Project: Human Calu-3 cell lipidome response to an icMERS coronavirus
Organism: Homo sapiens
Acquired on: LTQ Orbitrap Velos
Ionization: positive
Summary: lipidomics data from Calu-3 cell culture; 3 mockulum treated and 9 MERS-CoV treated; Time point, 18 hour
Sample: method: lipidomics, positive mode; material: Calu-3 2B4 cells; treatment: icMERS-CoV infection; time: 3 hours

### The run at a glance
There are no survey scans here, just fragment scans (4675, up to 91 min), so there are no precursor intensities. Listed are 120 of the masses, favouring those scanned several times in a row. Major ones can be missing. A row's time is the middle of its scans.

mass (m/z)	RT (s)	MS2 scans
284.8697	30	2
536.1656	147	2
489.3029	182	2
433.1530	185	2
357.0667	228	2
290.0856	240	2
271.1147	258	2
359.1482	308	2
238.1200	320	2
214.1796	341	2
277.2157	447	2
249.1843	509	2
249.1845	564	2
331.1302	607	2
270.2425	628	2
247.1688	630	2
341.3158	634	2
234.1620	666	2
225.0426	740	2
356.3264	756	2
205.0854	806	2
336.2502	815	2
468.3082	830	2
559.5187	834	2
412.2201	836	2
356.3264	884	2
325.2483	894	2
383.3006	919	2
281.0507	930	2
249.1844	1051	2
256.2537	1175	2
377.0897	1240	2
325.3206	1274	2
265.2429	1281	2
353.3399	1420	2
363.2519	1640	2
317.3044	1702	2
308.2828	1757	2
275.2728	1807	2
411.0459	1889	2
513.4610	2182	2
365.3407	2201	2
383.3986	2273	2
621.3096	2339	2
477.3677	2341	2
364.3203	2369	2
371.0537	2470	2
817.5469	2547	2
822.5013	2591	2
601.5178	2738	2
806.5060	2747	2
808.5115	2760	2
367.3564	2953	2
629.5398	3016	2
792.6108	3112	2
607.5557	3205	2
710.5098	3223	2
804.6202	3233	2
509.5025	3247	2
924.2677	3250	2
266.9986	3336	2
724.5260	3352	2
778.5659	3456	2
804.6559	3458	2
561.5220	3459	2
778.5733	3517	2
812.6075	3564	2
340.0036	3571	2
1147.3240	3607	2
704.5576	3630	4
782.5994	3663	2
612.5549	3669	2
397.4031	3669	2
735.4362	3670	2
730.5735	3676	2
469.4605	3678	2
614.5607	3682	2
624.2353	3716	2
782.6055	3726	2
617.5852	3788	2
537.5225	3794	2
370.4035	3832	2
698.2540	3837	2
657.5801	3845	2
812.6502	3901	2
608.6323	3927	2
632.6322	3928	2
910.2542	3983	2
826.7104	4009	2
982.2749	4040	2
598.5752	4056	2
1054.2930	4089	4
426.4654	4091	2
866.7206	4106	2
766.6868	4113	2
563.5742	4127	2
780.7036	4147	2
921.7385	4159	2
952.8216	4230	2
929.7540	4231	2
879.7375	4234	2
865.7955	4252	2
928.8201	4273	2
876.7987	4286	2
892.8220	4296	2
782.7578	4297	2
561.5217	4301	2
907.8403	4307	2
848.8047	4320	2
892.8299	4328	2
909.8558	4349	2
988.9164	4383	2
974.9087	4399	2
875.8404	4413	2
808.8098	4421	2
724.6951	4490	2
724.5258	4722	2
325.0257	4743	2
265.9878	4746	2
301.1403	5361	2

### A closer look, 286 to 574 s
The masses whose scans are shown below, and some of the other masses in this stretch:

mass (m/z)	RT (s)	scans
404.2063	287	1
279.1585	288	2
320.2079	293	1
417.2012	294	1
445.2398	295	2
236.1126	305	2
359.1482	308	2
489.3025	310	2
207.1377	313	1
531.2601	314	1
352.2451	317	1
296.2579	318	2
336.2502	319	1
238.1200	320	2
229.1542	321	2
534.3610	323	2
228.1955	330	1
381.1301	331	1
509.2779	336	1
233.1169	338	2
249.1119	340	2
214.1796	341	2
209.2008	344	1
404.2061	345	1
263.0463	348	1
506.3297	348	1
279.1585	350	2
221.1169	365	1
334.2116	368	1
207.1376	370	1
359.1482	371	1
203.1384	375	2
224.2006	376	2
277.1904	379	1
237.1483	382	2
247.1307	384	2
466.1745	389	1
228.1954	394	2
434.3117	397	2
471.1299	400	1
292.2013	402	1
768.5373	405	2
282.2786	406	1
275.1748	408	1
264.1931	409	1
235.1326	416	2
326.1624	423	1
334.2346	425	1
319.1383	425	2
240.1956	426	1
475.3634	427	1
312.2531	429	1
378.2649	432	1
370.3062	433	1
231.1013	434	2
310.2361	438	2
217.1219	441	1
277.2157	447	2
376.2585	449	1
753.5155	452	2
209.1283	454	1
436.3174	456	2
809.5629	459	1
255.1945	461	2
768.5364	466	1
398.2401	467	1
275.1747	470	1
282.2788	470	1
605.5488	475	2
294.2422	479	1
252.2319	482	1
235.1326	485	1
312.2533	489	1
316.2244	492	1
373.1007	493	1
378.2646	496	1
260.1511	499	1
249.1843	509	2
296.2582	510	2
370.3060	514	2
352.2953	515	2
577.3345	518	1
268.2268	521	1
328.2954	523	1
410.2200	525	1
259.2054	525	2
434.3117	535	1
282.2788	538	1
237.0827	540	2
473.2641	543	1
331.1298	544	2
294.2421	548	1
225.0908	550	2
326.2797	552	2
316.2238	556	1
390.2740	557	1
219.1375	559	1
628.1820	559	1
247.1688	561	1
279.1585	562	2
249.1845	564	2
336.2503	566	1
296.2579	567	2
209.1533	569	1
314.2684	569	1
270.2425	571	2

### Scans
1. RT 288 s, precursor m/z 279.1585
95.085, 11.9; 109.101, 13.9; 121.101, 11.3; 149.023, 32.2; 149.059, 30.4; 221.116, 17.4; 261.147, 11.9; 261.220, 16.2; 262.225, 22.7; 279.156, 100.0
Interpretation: Composition C16H23O4+; not identified further.
Annotated peaks:
279.156 C16H23O4+ (precursor)
149.059 C9H9O2+ loss of C7H14O2
149.023 C8H5O3+ loss of C8H18O
121.101 C9H13+ loss of C7H10O4
109.101 C8H13+ loss of C8H10O4
95.085 C7H11+ loss of C9H12O4

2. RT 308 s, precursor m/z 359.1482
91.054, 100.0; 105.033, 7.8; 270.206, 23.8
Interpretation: Composition C20H23O6+; not identified further.
Annotated peaks:
105.033 C7H5O+
91.054 C7H7+

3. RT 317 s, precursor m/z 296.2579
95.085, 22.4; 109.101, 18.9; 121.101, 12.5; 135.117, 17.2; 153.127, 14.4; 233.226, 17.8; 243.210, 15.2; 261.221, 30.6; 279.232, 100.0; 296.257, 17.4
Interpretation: Composition C18H34NO2+; not identified further.
Annotated peaks:
296.257 C18H34NO2+ (precursor)
279.232 C18H31O2+ loss of NH3
261.221 C18H29O+ loss of H2O + NH3
243.210 C18H27+ loss of 2 H2O + NH3
233.226 C17H29+ loss of CH5NO2
153.127 C10H17O+ loss of C8H17NO
135.117 C10H15+ loss of C8H19NO2
121.101 C9H13+ loss of C9H21NO2
109.101 C8H13+ loss of C10H21NO2
95.085 C7H11+

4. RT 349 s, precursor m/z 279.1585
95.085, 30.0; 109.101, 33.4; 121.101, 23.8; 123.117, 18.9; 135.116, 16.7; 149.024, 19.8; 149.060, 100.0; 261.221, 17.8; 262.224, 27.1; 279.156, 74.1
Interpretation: Composition C16H23O4+; not identified further.
Annotated peaks:
279.156 C16H23O4+ (precursor)
149.060 C9H9O2+ loss of C7H14O2
149.024 C8H5O3+ loss of C8H18O
135.116 C10H15+ loss of C6H8O4
123.117 C9H15+ loss of C7H8O4
121.101 C9H13+ loss of C7H10O4
109.101 C8H13+ loss of C8H10O4
95.085 C7H11+ loss of C9H12O4

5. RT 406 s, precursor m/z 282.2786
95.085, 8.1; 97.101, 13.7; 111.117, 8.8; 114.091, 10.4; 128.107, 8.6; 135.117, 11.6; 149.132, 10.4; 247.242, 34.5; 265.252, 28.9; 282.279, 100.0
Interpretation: C18H35NO, seen as [M+H]+: FA 18:1 amide. Double-bond position and branching are not determined.
Annotated peaks:
282.279 C18H36NO+ (precursor)
265.252 C18H33O+ loss of NH3
247.242 C18H31+ loss of H2O + NH3
149.132 C11H17+
135.117 C10H15+
128.107 C7H14NO+ loss of C11H22
114.091 C6H12NO+ loss of C12H24
111.117 C8H15+ loss of C10H21NO
97.101 C7H13+ loss of C11H23NO
95.085 C7H11+ loss of C11H25NO

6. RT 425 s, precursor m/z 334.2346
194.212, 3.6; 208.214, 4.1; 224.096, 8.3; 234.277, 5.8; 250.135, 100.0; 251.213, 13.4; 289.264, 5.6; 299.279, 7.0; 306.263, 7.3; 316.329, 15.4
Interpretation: Composition C18H33NNaO3+; not identified further. This ion alone may not settle the call. Much of the strong signal is not assigned to this ion.

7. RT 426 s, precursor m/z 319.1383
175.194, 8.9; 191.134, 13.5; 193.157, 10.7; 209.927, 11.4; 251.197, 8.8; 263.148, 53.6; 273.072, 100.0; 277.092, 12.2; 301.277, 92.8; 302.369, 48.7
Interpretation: Best ion formula, uncertain: C14H23O8+. This ion alone may not settle the call. Much of the strong signal is not assigned to this ion.

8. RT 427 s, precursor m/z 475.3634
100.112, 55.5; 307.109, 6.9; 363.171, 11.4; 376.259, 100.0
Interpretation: Fragments with one fitting formula: 100.112 C6H14N+. Candidate ion formulas, none certain: C27H47N4O3+, score 0.22.

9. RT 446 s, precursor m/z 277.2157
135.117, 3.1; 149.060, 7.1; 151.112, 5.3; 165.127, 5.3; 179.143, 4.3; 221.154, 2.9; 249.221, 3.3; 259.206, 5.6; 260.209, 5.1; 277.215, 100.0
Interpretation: Composition C18H29O2+; not identified further.
Annotated peaks:
277.215 C18H29O2+ (precursor)
259.206 C18H27O+ loss of H2O
249.221 C17H29O+ loss of CO
221.154 C14H21O2+ loss of C4H8
179.143 C12H19O+ loss of C6H10O
165.127 C11H17O+ loss of C7H12O
151.112 C10H15O+ loss of C8H14O
149.060 C9H9O2+ loss of C9H20
135.117 C10H15+ loss of C8H14O2

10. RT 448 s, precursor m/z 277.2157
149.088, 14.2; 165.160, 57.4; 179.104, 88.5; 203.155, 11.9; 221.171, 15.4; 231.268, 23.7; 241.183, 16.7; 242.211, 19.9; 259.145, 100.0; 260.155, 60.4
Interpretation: Composition C18H29O2+; not identified further. A better scan would help confirm this. Much of the strong signal is not assigned to this ion.

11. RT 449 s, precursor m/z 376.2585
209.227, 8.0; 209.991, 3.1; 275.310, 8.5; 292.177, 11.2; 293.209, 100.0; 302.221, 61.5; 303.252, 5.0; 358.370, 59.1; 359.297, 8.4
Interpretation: Best ion formula, uncertain: C21H34N3O3+. This ion alone may not settle the call.
Annotated peaks:
302.221 C18H28N3O+ loss of C3H6O2
293.209 C16H27N3O2+•
292.177 C16H24N2O3+•
209.227 C15H29+ loss of C6H5N3O3

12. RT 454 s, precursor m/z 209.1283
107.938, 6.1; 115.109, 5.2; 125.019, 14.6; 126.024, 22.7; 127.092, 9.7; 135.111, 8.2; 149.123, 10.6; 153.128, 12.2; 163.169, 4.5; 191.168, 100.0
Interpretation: Composition C11H17N2O2+; not identified further. A better scan would help confirm this. Much of the strong signal is not assigned to this ion.

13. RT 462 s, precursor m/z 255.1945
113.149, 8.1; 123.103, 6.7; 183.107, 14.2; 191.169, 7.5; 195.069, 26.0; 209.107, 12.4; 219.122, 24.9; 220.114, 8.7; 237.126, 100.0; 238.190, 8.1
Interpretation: Composition C15H27O3+; not identified further. A better scan would help confirm this. Much of the strong signal is not assigned to this ion.

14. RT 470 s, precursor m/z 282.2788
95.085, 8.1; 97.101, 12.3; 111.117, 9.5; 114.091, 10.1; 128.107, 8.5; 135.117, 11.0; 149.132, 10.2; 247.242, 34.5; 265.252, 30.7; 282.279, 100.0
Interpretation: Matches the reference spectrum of FA 18:1 amide: C18H35NO, ion [M+H]+. Double-bond position and branching are not determined.
Annotated peaks:
282.279 C18H36NO+ (precursor)
265.252 C18H33O+ loss of NH3
247.242 C18H31+ loss of H2O + NH3
149.132 C11H17+
135.117 C10H15+
128.107 C7H14NO+ loss of C11H22
114.091 C6H12NO+ loss of C12H24
111.117 C8H15+ loss of C10H21NO
97.101 C7H13+ loss of C11H23NO
95.085 C7H11+ loss of C11H25NO

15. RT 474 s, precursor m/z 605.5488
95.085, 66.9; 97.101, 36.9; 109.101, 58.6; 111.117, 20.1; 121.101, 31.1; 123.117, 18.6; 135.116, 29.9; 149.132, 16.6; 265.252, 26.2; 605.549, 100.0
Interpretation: C39H73O4+; most likely C39H74O5 as [M+H-H2O]+. No structure assigned. Likely class: Glycerolipids.
Annotated peaks:
605.549 C39H73O4+ (precursor)
265.252 C18H33O+
149.132 C11H17+
135.116 C10H15+
123.117 C9H15+
121.101 C9H13+
111.117 C8H15+
109.101 C8H13+
97.101 C7H13+
95.085 C7H11+

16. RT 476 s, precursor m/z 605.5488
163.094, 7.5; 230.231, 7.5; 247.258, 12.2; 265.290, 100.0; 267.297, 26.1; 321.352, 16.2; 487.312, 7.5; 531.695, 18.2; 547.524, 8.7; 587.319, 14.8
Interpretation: Best ion formula, uncertain: C39H73O4+.
Annotated peaks:
321.352 C23H45+
265.290 C19H37+

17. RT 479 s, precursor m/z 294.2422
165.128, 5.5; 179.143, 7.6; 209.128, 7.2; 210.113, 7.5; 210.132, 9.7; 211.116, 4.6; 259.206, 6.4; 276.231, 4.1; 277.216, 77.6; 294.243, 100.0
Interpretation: Composition C18H32NO2+; not identified further.
Annotated peaks:
294.243 C18H32NO2+ (precursor)
277.216 C18H29O2+ loss of NH3
276.231 C18H30NO+ loss of H2O
259.206 C18H27O+ loss of H2O + NH3
179.143 C12H19O+ loss of C6H13NO
165.128 C11H17O+ loss of C7H15NO

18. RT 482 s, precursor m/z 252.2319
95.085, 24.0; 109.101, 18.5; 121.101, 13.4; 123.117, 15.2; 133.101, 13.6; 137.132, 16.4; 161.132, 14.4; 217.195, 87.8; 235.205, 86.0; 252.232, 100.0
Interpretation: C16H30NO+; most likely C16H29NO as [M+H]+. No structure assigned.
Annotated peaks:
252.232 C16H30NO+ (precursor)
235.205 C16H27O+ loss of NH3
217.195 C16H25+ loss of H2O + NH3
137.132 C10H17+ loss of C6H13NO
133.101 C10H13+
123.117 C9H15+ loss of C7H15NO
121.101 C9H13+ loss of C7H17NO
109.101 C8H13+ loss of C8H17NO
95.085 C7H11+ loss of C9H19NO

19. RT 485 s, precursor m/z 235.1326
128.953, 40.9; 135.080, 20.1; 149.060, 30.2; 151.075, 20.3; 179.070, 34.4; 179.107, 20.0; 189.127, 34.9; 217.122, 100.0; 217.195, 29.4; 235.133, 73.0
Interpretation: C14H19O3+; most likely C14H18O3 as [M+H]+. No structure assigned.
Annotated peaks:
235.133 C14H19O3+ (precursor)
217.122 C14H17O2+ loss of H2O
189.127 C13H17O+ loss of CH2O2
179.107 C11H15O2+ loss of C3H4O
179.070 C10H11O3+ loss of C4H8
151.075 C9H11O2+ loss of C5H8O
149.060 C9H9O2+ loss of C5H10O
135.080 C9H11O+ loss of C5H8O2

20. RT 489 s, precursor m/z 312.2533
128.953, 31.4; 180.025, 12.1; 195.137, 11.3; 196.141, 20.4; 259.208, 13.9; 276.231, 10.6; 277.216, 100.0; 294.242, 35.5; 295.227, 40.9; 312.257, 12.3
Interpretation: Best ion formula, uncertain: C18H34NO3+. This ion alone may not settle the call.
Annotated peaks:
295.227 C18H31O3+ loss of NH3
294.242 C18H32NO2+ loss of H2O
277.216 C18H29O2+ loss of H2O + NH3
276.231 C18H30NO+ loss of 2 H2O
195.137 C12H19O2+ loss of C6H15NO

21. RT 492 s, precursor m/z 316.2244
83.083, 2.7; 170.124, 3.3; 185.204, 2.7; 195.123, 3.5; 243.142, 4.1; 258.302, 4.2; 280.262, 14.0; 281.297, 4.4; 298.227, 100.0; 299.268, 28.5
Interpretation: Best ion formula, uncertain: C18H31NNaO2+. This ion alone may not settle the call. Much of the strong signal is not assigned to this ion.

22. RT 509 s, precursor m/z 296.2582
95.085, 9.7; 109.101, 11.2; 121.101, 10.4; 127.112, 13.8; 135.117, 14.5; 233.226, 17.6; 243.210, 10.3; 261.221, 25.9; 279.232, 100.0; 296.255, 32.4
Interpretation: Composition C18H34NO2+; not identified further.
Annotated peaks:
296.255 C18H34NO2+ (precursor)
279.232 C18H31O2+ loss of NH3
261.221 C18H29O+ loss of H2O + NH3
243.210 C18H27+ loss of 2 H2O + NH3
233.226 C17H29+ loss of CH5NO2
135.117 C10H15+ loss of C8H19NO2
127.112 C8H15O+ loss of C10H19NO
121.101 C9H13+ loss of C9H21NO2
109.101 C8H13+ loss of C10H21NO2
95.085 C7H11+

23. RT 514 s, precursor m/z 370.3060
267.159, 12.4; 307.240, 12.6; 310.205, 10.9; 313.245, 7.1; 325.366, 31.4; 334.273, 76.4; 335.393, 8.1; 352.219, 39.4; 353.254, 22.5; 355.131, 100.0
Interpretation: Composition C20H40N3O3+; not identified further. A better scan would help confirm this. Much of the strong signal is not assigned to this ion.

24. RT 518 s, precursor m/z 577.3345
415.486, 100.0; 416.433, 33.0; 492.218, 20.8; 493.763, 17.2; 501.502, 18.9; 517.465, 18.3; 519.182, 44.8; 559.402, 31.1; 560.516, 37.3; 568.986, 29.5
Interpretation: Best ion formula, uncertain: C30H50NaO9+. A better scan would help confirm this. Much of the strong signal is not assigned to this ion.

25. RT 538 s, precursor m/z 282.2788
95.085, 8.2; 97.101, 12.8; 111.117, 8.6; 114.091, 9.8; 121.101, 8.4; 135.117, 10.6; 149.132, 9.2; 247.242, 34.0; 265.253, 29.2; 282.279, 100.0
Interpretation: A weak lead: FA 18:1 amide, C18H35NO, [M+H]+.
Annotated peaks:
282.279 C18H36NO+ (precursor)
265.253 C18H33O+ loss of NH3
247.242 C18H31+ loss of H2O + NH3
149.132 C11H17+
135.117 C10H15+
121.101 C9H13+
114.091 C6H12NO+ loss of C12H24
111.117 C8H15+ loss of C10H21NO
97.101 C7H13+ loss of C11H23NO
95.085 C7H11+ loss of C11H25NO

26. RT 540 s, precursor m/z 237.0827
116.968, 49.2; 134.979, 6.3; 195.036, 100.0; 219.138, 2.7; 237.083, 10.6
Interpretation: Reads as inorganic or metal-containing ion.

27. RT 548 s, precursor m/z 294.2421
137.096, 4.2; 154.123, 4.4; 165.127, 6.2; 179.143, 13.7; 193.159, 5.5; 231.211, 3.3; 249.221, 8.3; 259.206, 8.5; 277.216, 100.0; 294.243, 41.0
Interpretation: Composition C18H32NO2+; not identified further.
Annotated peaks:
294.243 C18H32NO2+ (precursor)
277.216 C18H29O2+ loss of NH3
259.206 C18H27O+ loss of H2O + NH3
249.221 C17H29O+ loss of CH3NO
193.159 C13H21O+ loss of C5H11NO
179.143 C12H19O+ loss of C6H13NO
165.127 C11H17O+ loss of C7H15NO
154.123 C9H16NO+ loss of C9H16O
137.096 C9H13O+ loss of C9H19NO

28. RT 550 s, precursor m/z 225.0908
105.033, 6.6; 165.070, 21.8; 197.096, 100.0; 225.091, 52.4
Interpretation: [M+H-H2O]+ of C15H14O3; best candidate, uncertain: methyl 2-hydroxy-2,2-diphenylacetate, COC(=O)C(O)(c1ccccc1)c1ccccc1.
Chance of each structure for C15H14O3 [M+H-H2O]+:
0.69 methyl 2-hydroxy-2,2-diphenylacetate, COC(=O)C(O)(c1ccccc1)c1ccccc1
0.31 none of these
Annotated peaks:
225.091 C15H13O2+ (precursor)
197.096 C14H13O+ loss of CO
165.070 C13H9+ loss of C2H4O2
105.033 C7H5O+ loss of C8H8O

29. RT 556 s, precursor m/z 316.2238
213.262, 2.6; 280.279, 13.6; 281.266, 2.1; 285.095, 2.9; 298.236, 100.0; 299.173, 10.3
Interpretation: Composition C18H31NNaO2+; not identified further. This ion alone may not settle the call. Much of the strong signal is not assigned to this ion.

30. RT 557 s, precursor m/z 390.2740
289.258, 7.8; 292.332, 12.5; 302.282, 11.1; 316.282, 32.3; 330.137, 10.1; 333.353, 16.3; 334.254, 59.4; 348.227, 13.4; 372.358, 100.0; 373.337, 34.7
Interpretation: Best ion formula, uncertain: C22H36N3O3+. This ion alone may not settle the call. Much of the strong signal is not assigned to this ion.

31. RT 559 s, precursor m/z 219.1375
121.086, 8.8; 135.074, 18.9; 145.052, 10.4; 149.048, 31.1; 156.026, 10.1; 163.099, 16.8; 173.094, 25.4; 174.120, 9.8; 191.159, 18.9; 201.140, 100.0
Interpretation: Composition C14H19O2+; not identified further. A better scan would help confirm this. Much of the strong signal is not assigned to this ion.

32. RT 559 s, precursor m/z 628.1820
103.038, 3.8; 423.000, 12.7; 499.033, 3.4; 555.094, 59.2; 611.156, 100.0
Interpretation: Neutral losses: NH3 to 611.156. Candidate ion formulas, none certain: C25H35NNaO16+, score 0.21.

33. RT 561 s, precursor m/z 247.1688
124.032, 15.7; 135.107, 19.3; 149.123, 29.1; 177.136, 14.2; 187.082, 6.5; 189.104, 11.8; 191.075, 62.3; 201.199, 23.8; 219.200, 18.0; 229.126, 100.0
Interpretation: Composition C16H23O2+; not identified further. A better scan would help confirm this. Much of the strong signal is not assigned to this ion.

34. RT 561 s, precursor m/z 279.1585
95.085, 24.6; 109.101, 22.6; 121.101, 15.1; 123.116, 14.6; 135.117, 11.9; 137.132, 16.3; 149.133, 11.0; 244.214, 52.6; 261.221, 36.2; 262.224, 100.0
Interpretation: C16H23O4+; most likely C16H22O4 as [M+H]+. No structure assigned.

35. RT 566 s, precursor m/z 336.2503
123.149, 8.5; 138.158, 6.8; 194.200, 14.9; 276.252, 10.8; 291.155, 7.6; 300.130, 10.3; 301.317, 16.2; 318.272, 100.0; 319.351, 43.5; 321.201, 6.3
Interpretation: Best ion formula, uncertain: C18H35NNaO3+. Much of the strong signal is not assigned to this ion.

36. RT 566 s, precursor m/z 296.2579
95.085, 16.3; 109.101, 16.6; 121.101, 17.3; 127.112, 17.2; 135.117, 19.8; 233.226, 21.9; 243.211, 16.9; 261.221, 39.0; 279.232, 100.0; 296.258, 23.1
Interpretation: Composition C18H34NO2+; not identified further.
Annotated peaks:
296.258 C18H34NO2+ (precursor)
279.232 C18H31O2+ loss of NH3
261.221 C18H29O+ loss of H2O + NH3
243.211 C18H27+ loss of 2 H2O + NH3
233.226 C17H29+ loss of CH5NO2
135.117 C10H15+ loss of C8H19NO2
127.112 C8H15O+ loss of C10H19NO
121.101 C9H13+ loss of C9H21NO2
109.101 C8H13+ loss of C10H21NO2
95.085 C7H11+

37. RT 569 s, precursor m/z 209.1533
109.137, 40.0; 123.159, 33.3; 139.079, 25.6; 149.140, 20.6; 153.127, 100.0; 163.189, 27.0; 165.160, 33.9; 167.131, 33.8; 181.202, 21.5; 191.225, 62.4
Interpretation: Best ion formula, uncertain: C13H21O2+. Much of the strong signal is not assigned to this ion.

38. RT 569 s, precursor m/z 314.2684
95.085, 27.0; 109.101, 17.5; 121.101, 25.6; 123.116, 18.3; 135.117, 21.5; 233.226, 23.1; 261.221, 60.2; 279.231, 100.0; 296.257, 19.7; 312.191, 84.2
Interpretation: C18H36NO3+; most likely C18H32O3 as [M+NH4]+. No structure assigned.
Annotated peaks:
296.257 C18H34NO2+ loss of H2O
279.231 C18H31O2+ loss of H2O + NH3
261.221 C18H29O+ loss of 2 H2O + NH3
233.226 C17H29+
135.117 C10H15+
123.116 C9H15+ loss of C9H21NO3
121.101 C9H13+
109.101 C8H13+
95.085 C7H11+

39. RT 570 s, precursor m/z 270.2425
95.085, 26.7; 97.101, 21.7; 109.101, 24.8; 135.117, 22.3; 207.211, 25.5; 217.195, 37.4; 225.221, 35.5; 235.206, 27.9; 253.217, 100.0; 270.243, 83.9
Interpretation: Composition C16H32NO2+; not identified further.
Annotated peaks:
270.243 C16H32NO2+ (precursor)
253.217 C16H29O2+ loss of NH3
235.206 C16H27O+ loss of H2O + NH3
225.221 C15H29O+ loss of CH3NO
217.195 C16H25+ loss of 2 H2O + NH3
207.211 C15H27+ loss of CH5NO2
135.117 C10H15+
109.101 C8H13+ loss of C8H19NO2
97.101 C7H13+ loss of C9H19NO2
95.085 C7H11+ loss of C9H21NO2

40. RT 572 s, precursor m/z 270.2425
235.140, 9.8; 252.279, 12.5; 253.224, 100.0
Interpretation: Best ion formula, uncertain: C16H32NO2+. Much of the strong signal is not assigned to this ion.

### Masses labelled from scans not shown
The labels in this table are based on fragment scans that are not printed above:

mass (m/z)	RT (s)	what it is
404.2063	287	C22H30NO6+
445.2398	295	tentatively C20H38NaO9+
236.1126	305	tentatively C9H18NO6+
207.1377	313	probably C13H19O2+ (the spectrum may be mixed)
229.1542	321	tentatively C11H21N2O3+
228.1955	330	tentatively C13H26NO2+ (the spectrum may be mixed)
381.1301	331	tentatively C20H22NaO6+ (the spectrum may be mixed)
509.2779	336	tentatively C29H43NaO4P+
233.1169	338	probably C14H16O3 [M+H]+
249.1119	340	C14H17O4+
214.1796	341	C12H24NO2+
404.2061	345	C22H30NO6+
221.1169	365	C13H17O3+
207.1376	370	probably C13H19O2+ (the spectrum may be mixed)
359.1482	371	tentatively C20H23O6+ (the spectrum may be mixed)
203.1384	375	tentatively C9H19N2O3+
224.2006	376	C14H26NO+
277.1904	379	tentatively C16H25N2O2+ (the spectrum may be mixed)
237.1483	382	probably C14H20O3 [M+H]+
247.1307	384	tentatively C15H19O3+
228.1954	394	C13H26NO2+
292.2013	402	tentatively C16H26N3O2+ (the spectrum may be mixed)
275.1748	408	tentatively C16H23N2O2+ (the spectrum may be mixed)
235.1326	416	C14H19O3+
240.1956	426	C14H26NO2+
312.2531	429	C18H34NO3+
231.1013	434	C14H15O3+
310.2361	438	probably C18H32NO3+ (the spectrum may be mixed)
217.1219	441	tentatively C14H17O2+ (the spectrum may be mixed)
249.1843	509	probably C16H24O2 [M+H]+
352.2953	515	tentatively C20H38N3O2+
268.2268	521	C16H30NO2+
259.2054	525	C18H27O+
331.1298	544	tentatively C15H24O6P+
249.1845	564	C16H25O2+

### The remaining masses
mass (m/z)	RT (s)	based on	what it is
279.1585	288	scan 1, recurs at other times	C16H23O4+ (perhaps background, or a peak's tail)
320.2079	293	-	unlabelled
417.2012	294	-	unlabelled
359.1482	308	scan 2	C20H23O6+
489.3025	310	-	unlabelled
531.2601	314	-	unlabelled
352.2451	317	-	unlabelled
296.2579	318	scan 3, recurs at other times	C18H34NO2+ (perhaps background, or a peak's tail)
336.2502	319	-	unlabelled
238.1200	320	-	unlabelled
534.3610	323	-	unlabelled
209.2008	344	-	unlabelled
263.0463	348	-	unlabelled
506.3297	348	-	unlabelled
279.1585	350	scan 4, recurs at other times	C16H23O4+ (perhaps background, or a peak's tail)
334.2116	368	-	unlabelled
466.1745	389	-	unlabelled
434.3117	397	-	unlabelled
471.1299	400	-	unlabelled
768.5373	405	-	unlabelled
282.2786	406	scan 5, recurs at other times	putatively FA 18:1 amide, C18H35NO [M+H]+, usually a lab contaminant (perhaps background, or a peak's tail)
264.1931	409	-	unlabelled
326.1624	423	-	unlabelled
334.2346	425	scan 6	probably C18H33NNaO3+ (the spectrum may be mixed)
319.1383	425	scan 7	tentatively C14H23O8+ (the spectrum may be mixed)
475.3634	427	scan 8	unlabelled
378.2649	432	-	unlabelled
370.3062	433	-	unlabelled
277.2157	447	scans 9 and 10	C18H29O2+
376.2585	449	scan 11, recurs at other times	tentatively C21H34N3O3+ (perhaps background, or a peak's tail)
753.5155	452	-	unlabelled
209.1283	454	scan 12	probably C11H17N2O2+ (the spectrum may be mixed)
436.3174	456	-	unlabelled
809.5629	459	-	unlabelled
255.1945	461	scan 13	probably C15H27O3+ (the spectrum may be mixed)
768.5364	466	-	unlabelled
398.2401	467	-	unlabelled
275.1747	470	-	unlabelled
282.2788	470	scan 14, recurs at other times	putatively FA 18:1 amide, C18H35NO [M+H]+, usually a lab contaminant (perhaps background, or a peak's tail)
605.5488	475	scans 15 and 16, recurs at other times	probably C39H74O5 [M+H-H2O]+ (perhaps background, or a peak's tail)
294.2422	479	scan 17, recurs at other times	C18H32NO2+ (perhaps background, or a peak's tail)
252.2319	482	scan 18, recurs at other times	probably C16H29NO [M+H]+ (perhaps background, or a peak's tail)
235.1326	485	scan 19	probably C14H18O3 [M+H]+
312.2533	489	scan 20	tentatively C18H34NO3+
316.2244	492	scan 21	tentatively C18H31NNaO2+ (the spectrum may be mixed)
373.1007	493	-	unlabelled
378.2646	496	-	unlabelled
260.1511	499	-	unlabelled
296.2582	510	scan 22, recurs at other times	C18H34NO2+ (perhaps background, or a peak's tail)
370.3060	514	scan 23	probably C20H40N3O3+ (the spectrum may be mixed)
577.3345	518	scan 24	tentatively C30H50NaO9+ (the spectrum may be mixed)
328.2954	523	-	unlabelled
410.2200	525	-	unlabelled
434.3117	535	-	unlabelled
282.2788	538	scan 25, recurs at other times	tentatively FA 18:1 amide, C18H35NO [M+H]+, usually a lab contaminant (perhaps background, or a peak's tail)
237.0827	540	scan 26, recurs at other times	probably an inorganic or metal-containing ion (perhaps background, or a peak's tail)
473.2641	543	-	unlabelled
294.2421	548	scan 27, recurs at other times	C18H32NO2+ (perhaps background, or a peak's tail)
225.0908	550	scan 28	tentatively methyl 2-hydroxy-2,2-diphenylacetate, C15H14O3 [M+H-H2O]+
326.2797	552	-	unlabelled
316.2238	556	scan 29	probably C18H31NNaO2+ (the spectrum may be mixed)
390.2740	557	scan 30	tentatively C22H36N3O3+ (the spectrum may be mixed)
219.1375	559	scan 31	probably C14H19O2+ (the spectrum may be mixed)
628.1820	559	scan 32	unlabelled
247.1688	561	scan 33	probably C16H23O2+ (the spectrum may be mixed)
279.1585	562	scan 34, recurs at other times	probably C16H22O4 [M+H]+ (perhaps background, or a peak's tail)
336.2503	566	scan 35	tentatively C18H35NNaO3+ (the spectrum may be mixed)
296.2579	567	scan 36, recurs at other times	C18H34NO2+ (perhaps background, or a peak's tail)
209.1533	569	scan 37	tentatively C13H21O2+ (the spectrum may be mixed)
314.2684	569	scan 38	probably C18H32O3 [M+NH4]+
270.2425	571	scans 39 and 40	C16H32NO2+